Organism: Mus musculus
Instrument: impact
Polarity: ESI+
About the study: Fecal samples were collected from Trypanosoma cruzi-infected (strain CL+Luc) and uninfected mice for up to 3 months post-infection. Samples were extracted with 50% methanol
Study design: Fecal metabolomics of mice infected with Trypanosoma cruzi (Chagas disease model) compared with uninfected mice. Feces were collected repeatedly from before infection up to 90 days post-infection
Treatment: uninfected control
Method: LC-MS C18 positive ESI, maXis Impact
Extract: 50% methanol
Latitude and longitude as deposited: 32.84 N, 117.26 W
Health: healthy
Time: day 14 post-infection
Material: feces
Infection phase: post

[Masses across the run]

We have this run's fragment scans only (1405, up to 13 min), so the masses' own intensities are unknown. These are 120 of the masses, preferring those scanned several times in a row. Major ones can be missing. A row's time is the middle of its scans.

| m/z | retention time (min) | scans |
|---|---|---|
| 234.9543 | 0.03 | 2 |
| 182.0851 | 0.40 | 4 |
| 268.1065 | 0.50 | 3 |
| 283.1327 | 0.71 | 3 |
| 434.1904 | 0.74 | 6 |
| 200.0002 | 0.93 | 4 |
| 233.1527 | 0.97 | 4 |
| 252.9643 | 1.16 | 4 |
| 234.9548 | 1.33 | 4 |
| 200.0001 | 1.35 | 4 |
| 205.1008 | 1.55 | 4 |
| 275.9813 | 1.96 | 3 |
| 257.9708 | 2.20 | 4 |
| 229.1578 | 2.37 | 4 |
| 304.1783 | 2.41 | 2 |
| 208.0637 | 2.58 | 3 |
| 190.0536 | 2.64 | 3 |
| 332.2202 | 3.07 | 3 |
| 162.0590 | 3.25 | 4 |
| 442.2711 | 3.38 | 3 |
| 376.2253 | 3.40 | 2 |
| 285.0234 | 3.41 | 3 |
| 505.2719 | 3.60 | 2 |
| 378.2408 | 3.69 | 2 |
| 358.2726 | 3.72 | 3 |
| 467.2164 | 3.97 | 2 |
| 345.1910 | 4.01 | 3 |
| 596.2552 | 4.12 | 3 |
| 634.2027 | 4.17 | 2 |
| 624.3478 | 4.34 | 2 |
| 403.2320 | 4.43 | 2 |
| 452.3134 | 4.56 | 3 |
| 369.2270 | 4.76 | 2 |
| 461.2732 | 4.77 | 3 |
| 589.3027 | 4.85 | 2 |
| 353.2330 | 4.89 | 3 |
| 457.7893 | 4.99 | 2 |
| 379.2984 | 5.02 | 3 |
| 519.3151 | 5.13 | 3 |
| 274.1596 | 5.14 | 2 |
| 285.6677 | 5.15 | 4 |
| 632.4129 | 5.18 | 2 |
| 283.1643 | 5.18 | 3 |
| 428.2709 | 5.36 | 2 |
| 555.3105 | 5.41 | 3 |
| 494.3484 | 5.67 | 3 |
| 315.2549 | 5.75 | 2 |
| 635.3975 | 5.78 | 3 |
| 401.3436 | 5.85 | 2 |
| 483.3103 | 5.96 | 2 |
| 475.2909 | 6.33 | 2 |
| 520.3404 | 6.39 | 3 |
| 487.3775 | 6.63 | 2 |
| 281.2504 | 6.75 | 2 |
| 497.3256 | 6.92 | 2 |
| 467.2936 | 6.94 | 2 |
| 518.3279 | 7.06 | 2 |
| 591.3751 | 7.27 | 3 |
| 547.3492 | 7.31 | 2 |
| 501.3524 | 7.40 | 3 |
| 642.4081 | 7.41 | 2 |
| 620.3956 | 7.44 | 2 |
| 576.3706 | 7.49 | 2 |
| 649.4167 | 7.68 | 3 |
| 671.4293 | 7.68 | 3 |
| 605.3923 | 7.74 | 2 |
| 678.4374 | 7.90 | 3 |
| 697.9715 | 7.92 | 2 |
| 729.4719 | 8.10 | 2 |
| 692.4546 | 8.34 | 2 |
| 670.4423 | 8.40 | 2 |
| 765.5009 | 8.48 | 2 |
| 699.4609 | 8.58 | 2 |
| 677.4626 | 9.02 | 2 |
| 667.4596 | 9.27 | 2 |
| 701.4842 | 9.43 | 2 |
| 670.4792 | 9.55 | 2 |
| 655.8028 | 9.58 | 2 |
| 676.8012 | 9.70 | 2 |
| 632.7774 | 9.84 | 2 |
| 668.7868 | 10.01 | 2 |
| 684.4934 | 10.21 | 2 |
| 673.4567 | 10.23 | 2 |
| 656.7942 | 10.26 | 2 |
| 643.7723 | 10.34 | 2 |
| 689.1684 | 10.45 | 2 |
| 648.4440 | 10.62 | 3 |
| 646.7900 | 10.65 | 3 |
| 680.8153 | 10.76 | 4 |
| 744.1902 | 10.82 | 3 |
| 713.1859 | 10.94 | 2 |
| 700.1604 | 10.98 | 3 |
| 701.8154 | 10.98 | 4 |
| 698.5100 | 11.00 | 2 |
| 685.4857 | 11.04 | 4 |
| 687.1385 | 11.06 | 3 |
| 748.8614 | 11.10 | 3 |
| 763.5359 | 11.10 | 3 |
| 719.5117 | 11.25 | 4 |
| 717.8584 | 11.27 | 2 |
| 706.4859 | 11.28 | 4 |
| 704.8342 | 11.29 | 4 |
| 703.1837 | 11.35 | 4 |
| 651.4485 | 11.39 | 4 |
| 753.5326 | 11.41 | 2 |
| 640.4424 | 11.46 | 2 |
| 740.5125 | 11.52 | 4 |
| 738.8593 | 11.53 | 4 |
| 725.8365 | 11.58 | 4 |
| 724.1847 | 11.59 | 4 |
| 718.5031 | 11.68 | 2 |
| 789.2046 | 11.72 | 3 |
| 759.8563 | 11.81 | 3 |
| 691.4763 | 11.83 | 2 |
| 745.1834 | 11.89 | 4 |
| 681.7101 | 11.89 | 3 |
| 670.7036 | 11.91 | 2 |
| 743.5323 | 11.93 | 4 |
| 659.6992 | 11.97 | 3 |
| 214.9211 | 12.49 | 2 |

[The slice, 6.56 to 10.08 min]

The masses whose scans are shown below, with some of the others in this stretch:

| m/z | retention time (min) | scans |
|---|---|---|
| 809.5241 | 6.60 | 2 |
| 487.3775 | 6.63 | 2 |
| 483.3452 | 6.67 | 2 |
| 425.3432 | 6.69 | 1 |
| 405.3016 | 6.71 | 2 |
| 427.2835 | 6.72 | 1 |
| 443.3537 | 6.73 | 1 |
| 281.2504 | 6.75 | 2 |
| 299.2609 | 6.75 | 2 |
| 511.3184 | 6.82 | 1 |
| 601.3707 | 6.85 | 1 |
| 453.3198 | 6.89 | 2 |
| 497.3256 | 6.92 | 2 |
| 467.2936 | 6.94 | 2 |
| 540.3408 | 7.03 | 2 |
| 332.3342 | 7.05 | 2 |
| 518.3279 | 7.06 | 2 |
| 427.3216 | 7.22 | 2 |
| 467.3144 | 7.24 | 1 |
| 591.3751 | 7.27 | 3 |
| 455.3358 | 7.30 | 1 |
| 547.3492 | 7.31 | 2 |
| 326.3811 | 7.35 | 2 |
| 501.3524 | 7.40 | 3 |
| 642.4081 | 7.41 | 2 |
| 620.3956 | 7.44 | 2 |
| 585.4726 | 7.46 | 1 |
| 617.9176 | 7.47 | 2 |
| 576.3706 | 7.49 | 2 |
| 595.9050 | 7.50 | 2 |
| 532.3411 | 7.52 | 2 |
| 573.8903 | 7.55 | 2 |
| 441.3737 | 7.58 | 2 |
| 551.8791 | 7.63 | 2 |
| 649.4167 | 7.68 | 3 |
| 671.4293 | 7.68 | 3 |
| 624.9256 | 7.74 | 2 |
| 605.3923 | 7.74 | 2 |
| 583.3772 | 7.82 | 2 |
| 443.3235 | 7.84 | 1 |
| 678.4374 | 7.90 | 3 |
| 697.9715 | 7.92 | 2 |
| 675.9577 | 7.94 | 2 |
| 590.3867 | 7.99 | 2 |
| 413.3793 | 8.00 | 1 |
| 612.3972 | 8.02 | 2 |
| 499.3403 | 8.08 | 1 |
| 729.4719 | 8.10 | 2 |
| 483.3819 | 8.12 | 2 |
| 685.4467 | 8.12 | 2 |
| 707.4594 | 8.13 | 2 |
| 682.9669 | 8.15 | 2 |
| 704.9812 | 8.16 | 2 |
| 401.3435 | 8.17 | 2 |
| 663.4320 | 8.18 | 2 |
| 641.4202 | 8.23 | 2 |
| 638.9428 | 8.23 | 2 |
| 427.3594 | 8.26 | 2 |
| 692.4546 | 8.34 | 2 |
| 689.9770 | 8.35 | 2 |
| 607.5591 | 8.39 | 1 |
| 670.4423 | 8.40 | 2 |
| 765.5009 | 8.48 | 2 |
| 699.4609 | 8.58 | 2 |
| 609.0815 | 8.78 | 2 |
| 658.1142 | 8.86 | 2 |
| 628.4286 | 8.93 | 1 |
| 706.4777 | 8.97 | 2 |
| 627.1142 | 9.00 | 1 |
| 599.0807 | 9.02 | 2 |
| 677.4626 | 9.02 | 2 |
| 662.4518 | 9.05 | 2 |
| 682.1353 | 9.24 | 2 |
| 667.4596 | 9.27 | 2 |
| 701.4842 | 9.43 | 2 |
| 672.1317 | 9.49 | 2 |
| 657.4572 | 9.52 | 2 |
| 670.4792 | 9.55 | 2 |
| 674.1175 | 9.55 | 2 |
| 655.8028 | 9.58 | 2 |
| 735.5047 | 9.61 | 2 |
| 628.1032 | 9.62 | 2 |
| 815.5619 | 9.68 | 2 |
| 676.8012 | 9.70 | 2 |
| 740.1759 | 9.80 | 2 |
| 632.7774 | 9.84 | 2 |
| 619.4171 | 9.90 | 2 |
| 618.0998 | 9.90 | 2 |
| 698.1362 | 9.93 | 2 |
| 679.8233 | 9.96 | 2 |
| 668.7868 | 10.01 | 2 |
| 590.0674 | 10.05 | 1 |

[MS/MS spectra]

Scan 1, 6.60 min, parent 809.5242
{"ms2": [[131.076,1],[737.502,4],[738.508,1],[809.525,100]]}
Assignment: Best ion formula, uncertain: C39H78NaO15+. Another ion of the same compound would help confirm this. Confidence 0.70.
Peaks:
m/z 737.502 C36H74NaO13+
m/z 809.525 C39H78NaO15+ (precursor)

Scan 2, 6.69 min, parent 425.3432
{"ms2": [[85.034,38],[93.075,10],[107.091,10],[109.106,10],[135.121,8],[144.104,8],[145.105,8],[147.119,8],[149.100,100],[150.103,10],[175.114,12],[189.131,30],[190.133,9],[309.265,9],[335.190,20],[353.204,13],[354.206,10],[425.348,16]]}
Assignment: Best ion formula, uncertain: C29H45O2+. Much of the strong signal is not assigned to this ion.

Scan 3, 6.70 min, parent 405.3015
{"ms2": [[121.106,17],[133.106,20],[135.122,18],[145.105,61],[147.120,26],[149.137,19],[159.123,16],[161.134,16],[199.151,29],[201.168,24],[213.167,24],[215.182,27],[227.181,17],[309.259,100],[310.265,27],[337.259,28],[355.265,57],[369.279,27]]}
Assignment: Ion formula C25H41O4+; adduct and structure open. A better scan would help confirm this. Much of the strong signal is not assigned to this ion.

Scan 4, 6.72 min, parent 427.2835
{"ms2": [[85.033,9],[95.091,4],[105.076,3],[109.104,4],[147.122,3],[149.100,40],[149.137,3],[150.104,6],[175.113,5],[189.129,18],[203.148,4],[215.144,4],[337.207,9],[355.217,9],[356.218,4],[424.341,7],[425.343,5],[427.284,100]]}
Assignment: Ion formula C25H40NaO4+; adduct and structure open. Another ion of the same compound would help confirm this.

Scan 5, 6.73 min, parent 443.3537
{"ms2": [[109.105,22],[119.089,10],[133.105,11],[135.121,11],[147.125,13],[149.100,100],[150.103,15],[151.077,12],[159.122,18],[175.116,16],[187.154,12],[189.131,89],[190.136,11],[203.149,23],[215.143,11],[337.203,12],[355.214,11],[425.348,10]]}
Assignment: Best ion formula, uncertain: C29H47O3+. A better scan would help confirm this. Much of the strong signal is not assigned to this ion.

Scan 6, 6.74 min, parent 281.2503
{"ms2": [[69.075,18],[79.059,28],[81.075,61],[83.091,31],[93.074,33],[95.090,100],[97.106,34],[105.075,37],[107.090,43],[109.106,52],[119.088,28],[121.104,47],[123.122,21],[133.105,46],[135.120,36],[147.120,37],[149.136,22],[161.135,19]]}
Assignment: Ion formula C18H33O2+; adduct and structure open. A better scan would help confirm this. Much of the strong signal is not assigned to this ion.

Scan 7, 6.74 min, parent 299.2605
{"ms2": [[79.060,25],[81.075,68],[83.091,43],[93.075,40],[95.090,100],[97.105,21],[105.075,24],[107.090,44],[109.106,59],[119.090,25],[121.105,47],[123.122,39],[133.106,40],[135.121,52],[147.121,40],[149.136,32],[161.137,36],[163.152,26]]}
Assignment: Ion formula C18H35O3+; adduct and structure open. A better scan would help confirm this. Much of the strong signal is not assigned to this ion.

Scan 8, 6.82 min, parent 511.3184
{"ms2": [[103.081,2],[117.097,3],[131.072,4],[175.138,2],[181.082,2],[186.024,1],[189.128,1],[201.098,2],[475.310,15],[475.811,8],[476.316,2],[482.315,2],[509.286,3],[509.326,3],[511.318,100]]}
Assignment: Ion formula C26H49NaO6P+; adduct and structure open. Another ion of the same compound would help confirm this.

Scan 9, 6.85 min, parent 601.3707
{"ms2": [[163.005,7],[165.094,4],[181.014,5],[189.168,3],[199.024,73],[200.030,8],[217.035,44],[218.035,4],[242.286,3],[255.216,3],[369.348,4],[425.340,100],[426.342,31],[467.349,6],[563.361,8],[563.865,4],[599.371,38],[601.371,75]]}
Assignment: Best ion formula, uncertain: C33H54NaO8+. Another ion of the same compound would help confirm this. Confidence 0.79.
Peaks:
m/z 181.014 C8H5O5+
m/z 199.024 C8H7O6+
m/z 217.035 C8H9O7+
m/z 425.340 C27H46NaO2+
m/z 601.371 C33H54NaO8+ (precursor)

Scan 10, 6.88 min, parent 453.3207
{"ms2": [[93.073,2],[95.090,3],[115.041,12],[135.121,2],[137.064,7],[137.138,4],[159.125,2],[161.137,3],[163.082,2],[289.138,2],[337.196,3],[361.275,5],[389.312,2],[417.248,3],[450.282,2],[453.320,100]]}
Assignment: Best ion formula, uncertain: C24H46NaO6+.

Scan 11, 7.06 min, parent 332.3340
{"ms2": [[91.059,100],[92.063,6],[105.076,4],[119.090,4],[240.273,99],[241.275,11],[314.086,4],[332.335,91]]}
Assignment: Ion formula C23H42N+; adduct and structure open. A better scan would help confirm this. Much of the strong signal is not assigned to this ion.

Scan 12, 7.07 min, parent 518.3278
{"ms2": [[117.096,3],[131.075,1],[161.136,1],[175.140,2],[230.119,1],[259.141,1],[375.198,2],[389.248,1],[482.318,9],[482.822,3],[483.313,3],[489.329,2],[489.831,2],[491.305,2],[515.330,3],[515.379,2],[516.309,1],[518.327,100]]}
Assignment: Best ion formula, uncertain: C26H49NO7P+. A better scan would help confirm this.

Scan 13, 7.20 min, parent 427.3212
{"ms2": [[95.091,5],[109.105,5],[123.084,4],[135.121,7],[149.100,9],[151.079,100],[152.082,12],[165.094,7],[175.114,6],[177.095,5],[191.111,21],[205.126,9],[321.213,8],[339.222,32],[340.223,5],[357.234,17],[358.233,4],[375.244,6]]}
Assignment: Best ion formula, uncertain: C28H43O3+. Much of the strong signal is not assigned to this ion.

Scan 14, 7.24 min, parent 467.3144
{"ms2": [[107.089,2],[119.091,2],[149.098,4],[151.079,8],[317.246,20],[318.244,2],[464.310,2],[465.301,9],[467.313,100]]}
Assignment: Best ion formula, uncertain: C28H44NaO4+. A better scan would help confirm this.

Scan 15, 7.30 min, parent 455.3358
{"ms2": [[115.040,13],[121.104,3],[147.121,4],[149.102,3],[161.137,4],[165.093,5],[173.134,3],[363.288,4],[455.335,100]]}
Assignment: Best ion formula, uncertain: C24H48NaO6+. Confidence 0.50.
Peaks:
m/z 115.040 C5H7O3+
m/z 165.093 C10H13O2+
m/z 173.134 C13H17+
m/z 363.288 C21H40NaO3+
m/z 455.335 C24H48NaO6+ (precursor)

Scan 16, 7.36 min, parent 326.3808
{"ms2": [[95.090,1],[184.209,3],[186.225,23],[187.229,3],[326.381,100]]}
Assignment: Best ion formula, uncertain: C22H48N+. A better scan would help confirm this.

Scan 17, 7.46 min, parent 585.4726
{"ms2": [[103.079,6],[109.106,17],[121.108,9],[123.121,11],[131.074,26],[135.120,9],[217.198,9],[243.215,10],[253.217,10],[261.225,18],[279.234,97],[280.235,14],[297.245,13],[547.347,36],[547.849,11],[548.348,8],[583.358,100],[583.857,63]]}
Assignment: Best ion formula, uncertain: C34H65O7+. A better scan would help confirm this. Much of the strong signal is not assigned to this ion.

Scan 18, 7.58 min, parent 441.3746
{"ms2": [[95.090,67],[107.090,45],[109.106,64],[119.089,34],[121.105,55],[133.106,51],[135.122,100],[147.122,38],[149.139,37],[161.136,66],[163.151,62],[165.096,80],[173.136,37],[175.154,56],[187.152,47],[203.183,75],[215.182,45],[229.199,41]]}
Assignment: Ion formula C30H49O2+; adduct and structure open. A better scan would help confirm this. Much of the strong signal is not assigned to this ion.

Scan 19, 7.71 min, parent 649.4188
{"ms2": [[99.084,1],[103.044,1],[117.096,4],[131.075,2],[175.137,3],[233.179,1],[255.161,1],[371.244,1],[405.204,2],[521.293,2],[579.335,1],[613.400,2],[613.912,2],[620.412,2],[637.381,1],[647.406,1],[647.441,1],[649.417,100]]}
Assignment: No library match. No formula scored well. Neutral losses: 2 H2O to 613.400.

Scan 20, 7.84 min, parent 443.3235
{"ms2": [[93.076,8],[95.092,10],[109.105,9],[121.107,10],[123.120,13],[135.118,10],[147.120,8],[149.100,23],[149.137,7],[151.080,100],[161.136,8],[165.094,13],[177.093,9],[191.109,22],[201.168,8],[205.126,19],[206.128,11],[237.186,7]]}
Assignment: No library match. No formula scored well.

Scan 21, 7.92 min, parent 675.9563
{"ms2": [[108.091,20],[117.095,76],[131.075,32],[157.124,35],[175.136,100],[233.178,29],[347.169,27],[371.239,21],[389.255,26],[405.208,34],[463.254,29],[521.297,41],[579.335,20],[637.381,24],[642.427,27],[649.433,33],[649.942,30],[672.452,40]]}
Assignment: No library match. No formula scored well.

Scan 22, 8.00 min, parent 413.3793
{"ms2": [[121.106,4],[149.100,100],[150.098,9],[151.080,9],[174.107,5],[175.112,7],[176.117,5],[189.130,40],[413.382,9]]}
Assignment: Best ion formula, uncertain: C29H49O+. A better scan would help confirm this. Much of the strong signal is not assigned to this ion.

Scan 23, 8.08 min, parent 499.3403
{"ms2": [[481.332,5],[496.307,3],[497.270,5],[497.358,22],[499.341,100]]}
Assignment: Best ion formula, uncertain: C29H48NaO5+. A better scan would help confirm this.

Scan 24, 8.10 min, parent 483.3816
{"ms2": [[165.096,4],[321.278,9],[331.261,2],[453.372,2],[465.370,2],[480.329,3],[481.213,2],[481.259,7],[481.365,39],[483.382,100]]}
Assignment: Best ion formula, uncertain: C30H52NaO3+. A better scan would help confirm this.

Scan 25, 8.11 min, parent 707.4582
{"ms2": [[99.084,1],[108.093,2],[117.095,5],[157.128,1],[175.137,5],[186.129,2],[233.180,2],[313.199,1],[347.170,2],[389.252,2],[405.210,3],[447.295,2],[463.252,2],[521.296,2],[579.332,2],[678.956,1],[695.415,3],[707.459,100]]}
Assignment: Best ion formula, uncertain: C34H68NaO13+. A better scan would help confirm this.

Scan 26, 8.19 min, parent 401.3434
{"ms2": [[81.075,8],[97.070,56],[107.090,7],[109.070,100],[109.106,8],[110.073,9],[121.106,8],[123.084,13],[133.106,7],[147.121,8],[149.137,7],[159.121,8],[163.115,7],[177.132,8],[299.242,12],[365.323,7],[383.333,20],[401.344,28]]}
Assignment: C27H45O2+; most likely C27H44O2 as [M+H]+. No structure assigned. Much of the strong signal is not assigned to this ion.

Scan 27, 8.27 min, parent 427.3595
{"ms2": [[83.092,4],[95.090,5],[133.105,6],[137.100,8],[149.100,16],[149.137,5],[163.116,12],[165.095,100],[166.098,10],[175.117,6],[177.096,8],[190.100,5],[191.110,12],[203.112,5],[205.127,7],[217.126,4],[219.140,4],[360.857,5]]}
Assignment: Ion formula C29H47O2+; adduct and structure open. A better scan would help confirm this. Much of the strong signal is not assigned to this ion.

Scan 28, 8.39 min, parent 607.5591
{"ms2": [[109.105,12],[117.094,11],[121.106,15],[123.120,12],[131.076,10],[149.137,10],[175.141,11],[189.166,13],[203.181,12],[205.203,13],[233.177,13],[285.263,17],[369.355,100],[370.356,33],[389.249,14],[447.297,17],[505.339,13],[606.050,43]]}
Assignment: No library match. No formula scored well.

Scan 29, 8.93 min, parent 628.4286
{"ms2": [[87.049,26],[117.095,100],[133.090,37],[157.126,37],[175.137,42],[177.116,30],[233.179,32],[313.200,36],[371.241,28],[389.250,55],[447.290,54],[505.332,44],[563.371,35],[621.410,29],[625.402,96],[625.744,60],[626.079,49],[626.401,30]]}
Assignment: Reads as siloxane background ion. A better scan would help confirm this. Confidence 0.93.

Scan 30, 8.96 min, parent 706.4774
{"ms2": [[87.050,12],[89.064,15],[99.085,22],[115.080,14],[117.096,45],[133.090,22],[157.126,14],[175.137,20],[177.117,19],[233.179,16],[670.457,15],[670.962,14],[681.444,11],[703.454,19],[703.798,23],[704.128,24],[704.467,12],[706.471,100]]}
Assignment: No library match. No formula scored well. Neutral losses: 2 H2O to 670.457.

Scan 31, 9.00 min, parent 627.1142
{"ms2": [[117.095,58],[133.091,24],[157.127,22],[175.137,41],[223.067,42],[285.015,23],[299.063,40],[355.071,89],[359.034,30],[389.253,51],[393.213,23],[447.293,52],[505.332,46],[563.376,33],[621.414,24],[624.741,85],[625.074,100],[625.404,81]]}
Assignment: Reads as siloxane background ion. A better scan would help confirm this. Confidence 0.93.

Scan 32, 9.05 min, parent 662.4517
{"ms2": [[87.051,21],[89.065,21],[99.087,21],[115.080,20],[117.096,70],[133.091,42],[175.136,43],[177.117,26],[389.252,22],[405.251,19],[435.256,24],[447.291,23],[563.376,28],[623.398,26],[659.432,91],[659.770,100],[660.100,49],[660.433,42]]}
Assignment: Best ion formula, uncertain: C34H64NO11+. This spectrum alone may not be enough to confirm it.

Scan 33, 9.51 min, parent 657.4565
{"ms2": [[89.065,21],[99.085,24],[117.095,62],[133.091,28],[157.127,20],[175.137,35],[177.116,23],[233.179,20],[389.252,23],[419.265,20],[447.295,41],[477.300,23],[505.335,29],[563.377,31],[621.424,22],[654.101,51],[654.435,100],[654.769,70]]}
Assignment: Best ion formula, uncertain: C34H66NaO10+. This spectrum alone may not be enough to confirm it. Much of the strong signal is not assigned to this ion.

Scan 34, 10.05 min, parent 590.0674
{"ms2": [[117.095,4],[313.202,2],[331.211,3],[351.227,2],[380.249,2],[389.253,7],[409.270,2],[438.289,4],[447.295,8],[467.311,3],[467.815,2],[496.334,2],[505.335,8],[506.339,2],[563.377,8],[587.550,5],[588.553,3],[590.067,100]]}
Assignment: Reads as inorganic or metal-containing ion. A better scan would help confirm this. Confidence 0.78.

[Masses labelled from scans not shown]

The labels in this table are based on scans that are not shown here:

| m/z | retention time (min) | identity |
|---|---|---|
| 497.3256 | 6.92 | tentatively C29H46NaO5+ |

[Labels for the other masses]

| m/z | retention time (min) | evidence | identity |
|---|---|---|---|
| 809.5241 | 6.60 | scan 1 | tentatively C39H78NaO15+ |
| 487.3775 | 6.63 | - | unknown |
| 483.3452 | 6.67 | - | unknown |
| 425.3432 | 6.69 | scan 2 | tentatively C29H45O2+ (the spectrum may be mixed) |
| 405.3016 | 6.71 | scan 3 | probably C25H41O4+ (the spectrum may be mixed) |
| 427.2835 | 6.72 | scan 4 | probably C25H40NaO4+ |
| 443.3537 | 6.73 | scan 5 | tentatively C29H47O3+ (the spectrum may be mixed) |
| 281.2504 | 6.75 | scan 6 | probably C18H33O2+ (the spectrum may be mixed) |
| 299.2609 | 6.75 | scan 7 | probably C18H35O3+ (the spectrum may be mixed) |
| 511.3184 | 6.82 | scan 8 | probably C26H49NaO6P+ |
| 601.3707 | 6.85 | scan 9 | tentatively C33H54NaO8+ |
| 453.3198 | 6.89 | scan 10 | tentatively C24H46NaO6+ |
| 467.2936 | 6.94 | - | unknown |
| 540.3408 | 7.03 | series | likely a PEG-type polymer or detergent, one of a series 44.026 Da apart in neutral mass |
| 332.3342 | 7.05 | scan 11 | probably C23H42N+ (the spectrum may be mixed) |
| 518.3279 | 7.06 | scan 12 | tentatively C26H49NO7P+, in a PEG-type series, so probably a contaminant |
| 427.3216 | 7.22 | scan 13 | tentatively C28H43O3+ (the spectrum may be mixed) |
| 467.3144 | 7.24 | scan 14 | tentatively C28H44NaO4+ |
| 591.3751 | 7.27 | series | likely a PEG-type polymer or detergent, one of a series 44.026 Da apart in neutral mass |
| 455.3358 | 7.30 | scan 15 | tentatively C24H48NaO6+ |
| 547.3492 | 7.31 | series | likely a PEG-type polymer or detergent, one of a series 44.026 Da apart in neutral mass |
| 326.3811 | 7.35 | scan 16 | tentatively C22H48N+ |
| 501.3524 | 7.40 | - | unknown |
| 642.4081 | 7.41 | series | likely a PEG-type polymer or detergent, one of a series 44.026 Da apart in neutral mass |
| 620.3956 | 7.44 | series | likely a PEG-type polymer or detergent, one of a series 44.026 Da apart in neutral mass |
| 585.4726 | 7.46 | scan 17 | tentatively C34H65O7+ (the spectrum may be mixed) |
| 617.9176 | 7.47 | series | likely a PEG-type polymer or detergent, one of a series 44.026 Da apart in neutral mass |
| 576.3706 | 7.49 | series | likely a PEG-type polymer or detergent, one of a series 44.026 Da apart in neutral mass |
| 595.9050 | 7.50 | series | likely a PEG-type polymer or detergent, one of a series 44.026 Da apart in neutral mass |
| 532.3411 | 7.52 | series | likely a PEG-type polymer or detergent, one of a series 44.026 Da apart in neutral mass |
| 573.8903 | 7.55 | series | likely a PEG-type polymer or detergent, one of a series 44.026 Da apart in neutral mass |
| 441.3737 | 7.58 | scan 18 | probably C30H49O2+ (the spectrum may be mixed) |
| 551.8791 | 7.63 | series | likely a PEG-type polymer or detergent, one of a series 44.026 Da apart in neutral mass |
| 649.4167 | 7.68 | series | likely a PEG-type polymer or detergent, one of a series 44.026 Da apart in neutral mass |
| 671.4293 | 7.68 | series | likely a PEG-type polymer or detergent, one of a series 44.026 Da apart in neutral mass |
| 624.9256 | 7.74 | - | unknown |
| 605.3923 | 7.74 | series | likely a PEG-type polymer or detergent, one of a series 44.026 Da apart in neutral mass |
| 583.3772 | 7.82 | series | likely a PEG-type polymer or detergent, one of a series 44.026 Da apart in neutral mass |
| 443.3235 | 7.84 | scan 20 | unknown |
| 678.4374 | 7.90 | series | likely a PEG-type polymer or detergent, one of a series 44.026 Da apart in neutral mass |
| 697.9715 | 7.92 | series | likely a PEG-type polymer or detergent, one of a series 44.026 Da apart in neutral mass |
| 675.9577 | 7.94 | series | likely a PEG-type polymer or detergent, one of a series 44.026 Da apart in neutral mass |
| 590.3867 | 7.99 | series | likely a PEG-type polymer or detergent, one of a series 44.026 Da apart in neutral mass |
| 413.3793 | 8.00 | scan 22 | tentatively C29H49O+ (the spectrum may be mixed) |
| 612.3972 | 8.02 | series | likely a PEG-type polymer or detergent, one of a series 44.026 Da apart in neutral mass |
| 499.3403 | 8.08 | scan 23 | tentatively C29H48NaO5+ |
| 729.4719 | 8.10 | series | likely a PEG-type polymer or detergent, one of a series 44.026 Da apart in neutral mass |
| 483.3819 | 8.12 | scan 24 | tentatively C30H52NaO3+ |
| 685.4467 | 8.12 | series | likely a PEG-type polymer or detergent, one of a series 44.026 Da apart in neutral mass |
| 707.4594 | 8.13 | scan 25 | tentatively C34H68NaO13+, in a PEG-type series, so probably a contaminant |
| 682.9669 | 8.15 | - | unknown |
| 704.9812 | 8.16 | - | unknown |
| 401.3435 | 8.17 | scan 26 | probably C27H44O2 [M+H]+ (the spectrum may be mixed) |
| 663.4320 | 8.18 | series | likely a PEG-type polymer or detergent, one of a series 44.026 Da apart in neutral mass |
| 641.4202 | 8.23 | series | likely a PEG-type polymer or detergent, one of a series 44.026 Da apart in neutral mass |
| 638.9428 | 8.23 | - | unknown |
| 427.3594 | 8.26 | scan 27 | probably C29H47O2+ (the spectrum may be mixed) |
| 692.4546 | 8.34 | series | likely a PEG-type polymer or detergent, one of a series 44.026 Da apart in neutral mass |
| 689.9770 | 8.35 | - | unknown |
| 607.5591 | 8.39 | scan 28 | unknown |
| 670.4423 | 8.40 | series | likely a PEG-type polymer or detergent, one of a series 44.026 Da apart in neutral mass |
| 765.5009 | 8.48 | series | likely a PEG-type polymer or detergent, one of a series 44.026 Da apart in neutral mass |
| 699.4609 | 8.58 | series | likely a PEG-type polymer or detergent, one of a series 44.026 Da apart in neutral mass |
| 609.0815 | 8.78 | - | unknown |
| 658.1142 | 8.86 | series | likely a PEG-type polymer or detergent, one of a series 44.026 Da apart in neutral mass |
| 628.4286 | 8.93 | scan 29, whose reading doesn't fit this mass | likely a PEG-type polymer or detergent, one of a series 44.026 Da apart in neutral mass |
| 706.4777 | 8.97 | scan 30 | unknown |
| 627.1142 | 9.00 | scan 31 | probably a siloxane background ion |
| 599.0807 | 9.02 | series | likely a PEG-type polymer or detergent, one of a series 44.026 Da apart in neutral mass |
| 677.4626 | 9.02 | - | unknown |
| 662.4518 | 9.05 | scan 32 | tentatively C34H64NO11+ |
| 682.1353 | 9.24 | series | likely a PEG-type polymer or detergent, one of a series 44.026 Da apart in neutral mass |
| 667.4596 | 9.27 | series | likely a PEG-type polymer or detergent, one of a series 44.026 Da apart in neutral mass |
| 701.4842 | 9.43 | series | likely a PEG-type polymer or detergent, one of a series 44.026 Da apart in neutral mass |
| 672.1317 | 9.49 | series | likely a PEG-type polymer or detergent, one of a series 44.026 Da apart in neutral mass |
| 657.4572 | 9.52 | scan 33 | tentatively C34H66NaO10+ (the spectrum may be mixed), in a PEG-type series, so probably a contaminant |
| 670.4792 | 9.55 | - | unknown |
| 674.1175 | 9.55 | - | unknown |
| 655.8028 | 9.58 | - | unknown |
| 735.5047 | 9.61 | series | likely a PEG-type polymer or detergent, one of a series 44.026 Da apart in neutral mass |
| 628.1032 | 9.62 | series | likely a PEG-type polymer or detergent, one of a series 44.026 Da apart in neutral mass |
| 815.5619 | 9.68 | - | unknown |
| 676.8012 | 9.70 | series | likely a PEG-type polymer or detergent, one of a series 44.026 Da apart in neutral mass |
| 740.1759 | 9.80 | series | likely a PEG-type polymer or detergent, one of a series 44.026 Da apart in neutral mass |
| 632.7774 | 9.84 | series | likely a PEG-type polymer or detergent, one of a series 44.026 Da apart in neutral mass |
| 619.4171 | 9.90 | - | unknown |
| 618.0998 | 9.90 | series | likely a PEG-type polymer or detergent, one of a series 44.026 Da apart in neutral mass |
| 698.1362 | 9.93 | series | likely a PEG-type polymer or detergent, one of a series 44.026 Da apart in neutral mass |
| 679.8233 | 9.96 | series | likely a PEG-type polymer or detergent, one of a series 44.026 Da apart in neutral mass |
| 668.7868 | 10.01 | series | likely a PEG-type polymer or detergent, one of a series 44.026 Da apart in neutral mass |
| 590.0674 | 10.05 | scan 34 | probably an inorganic or metal-containing ion |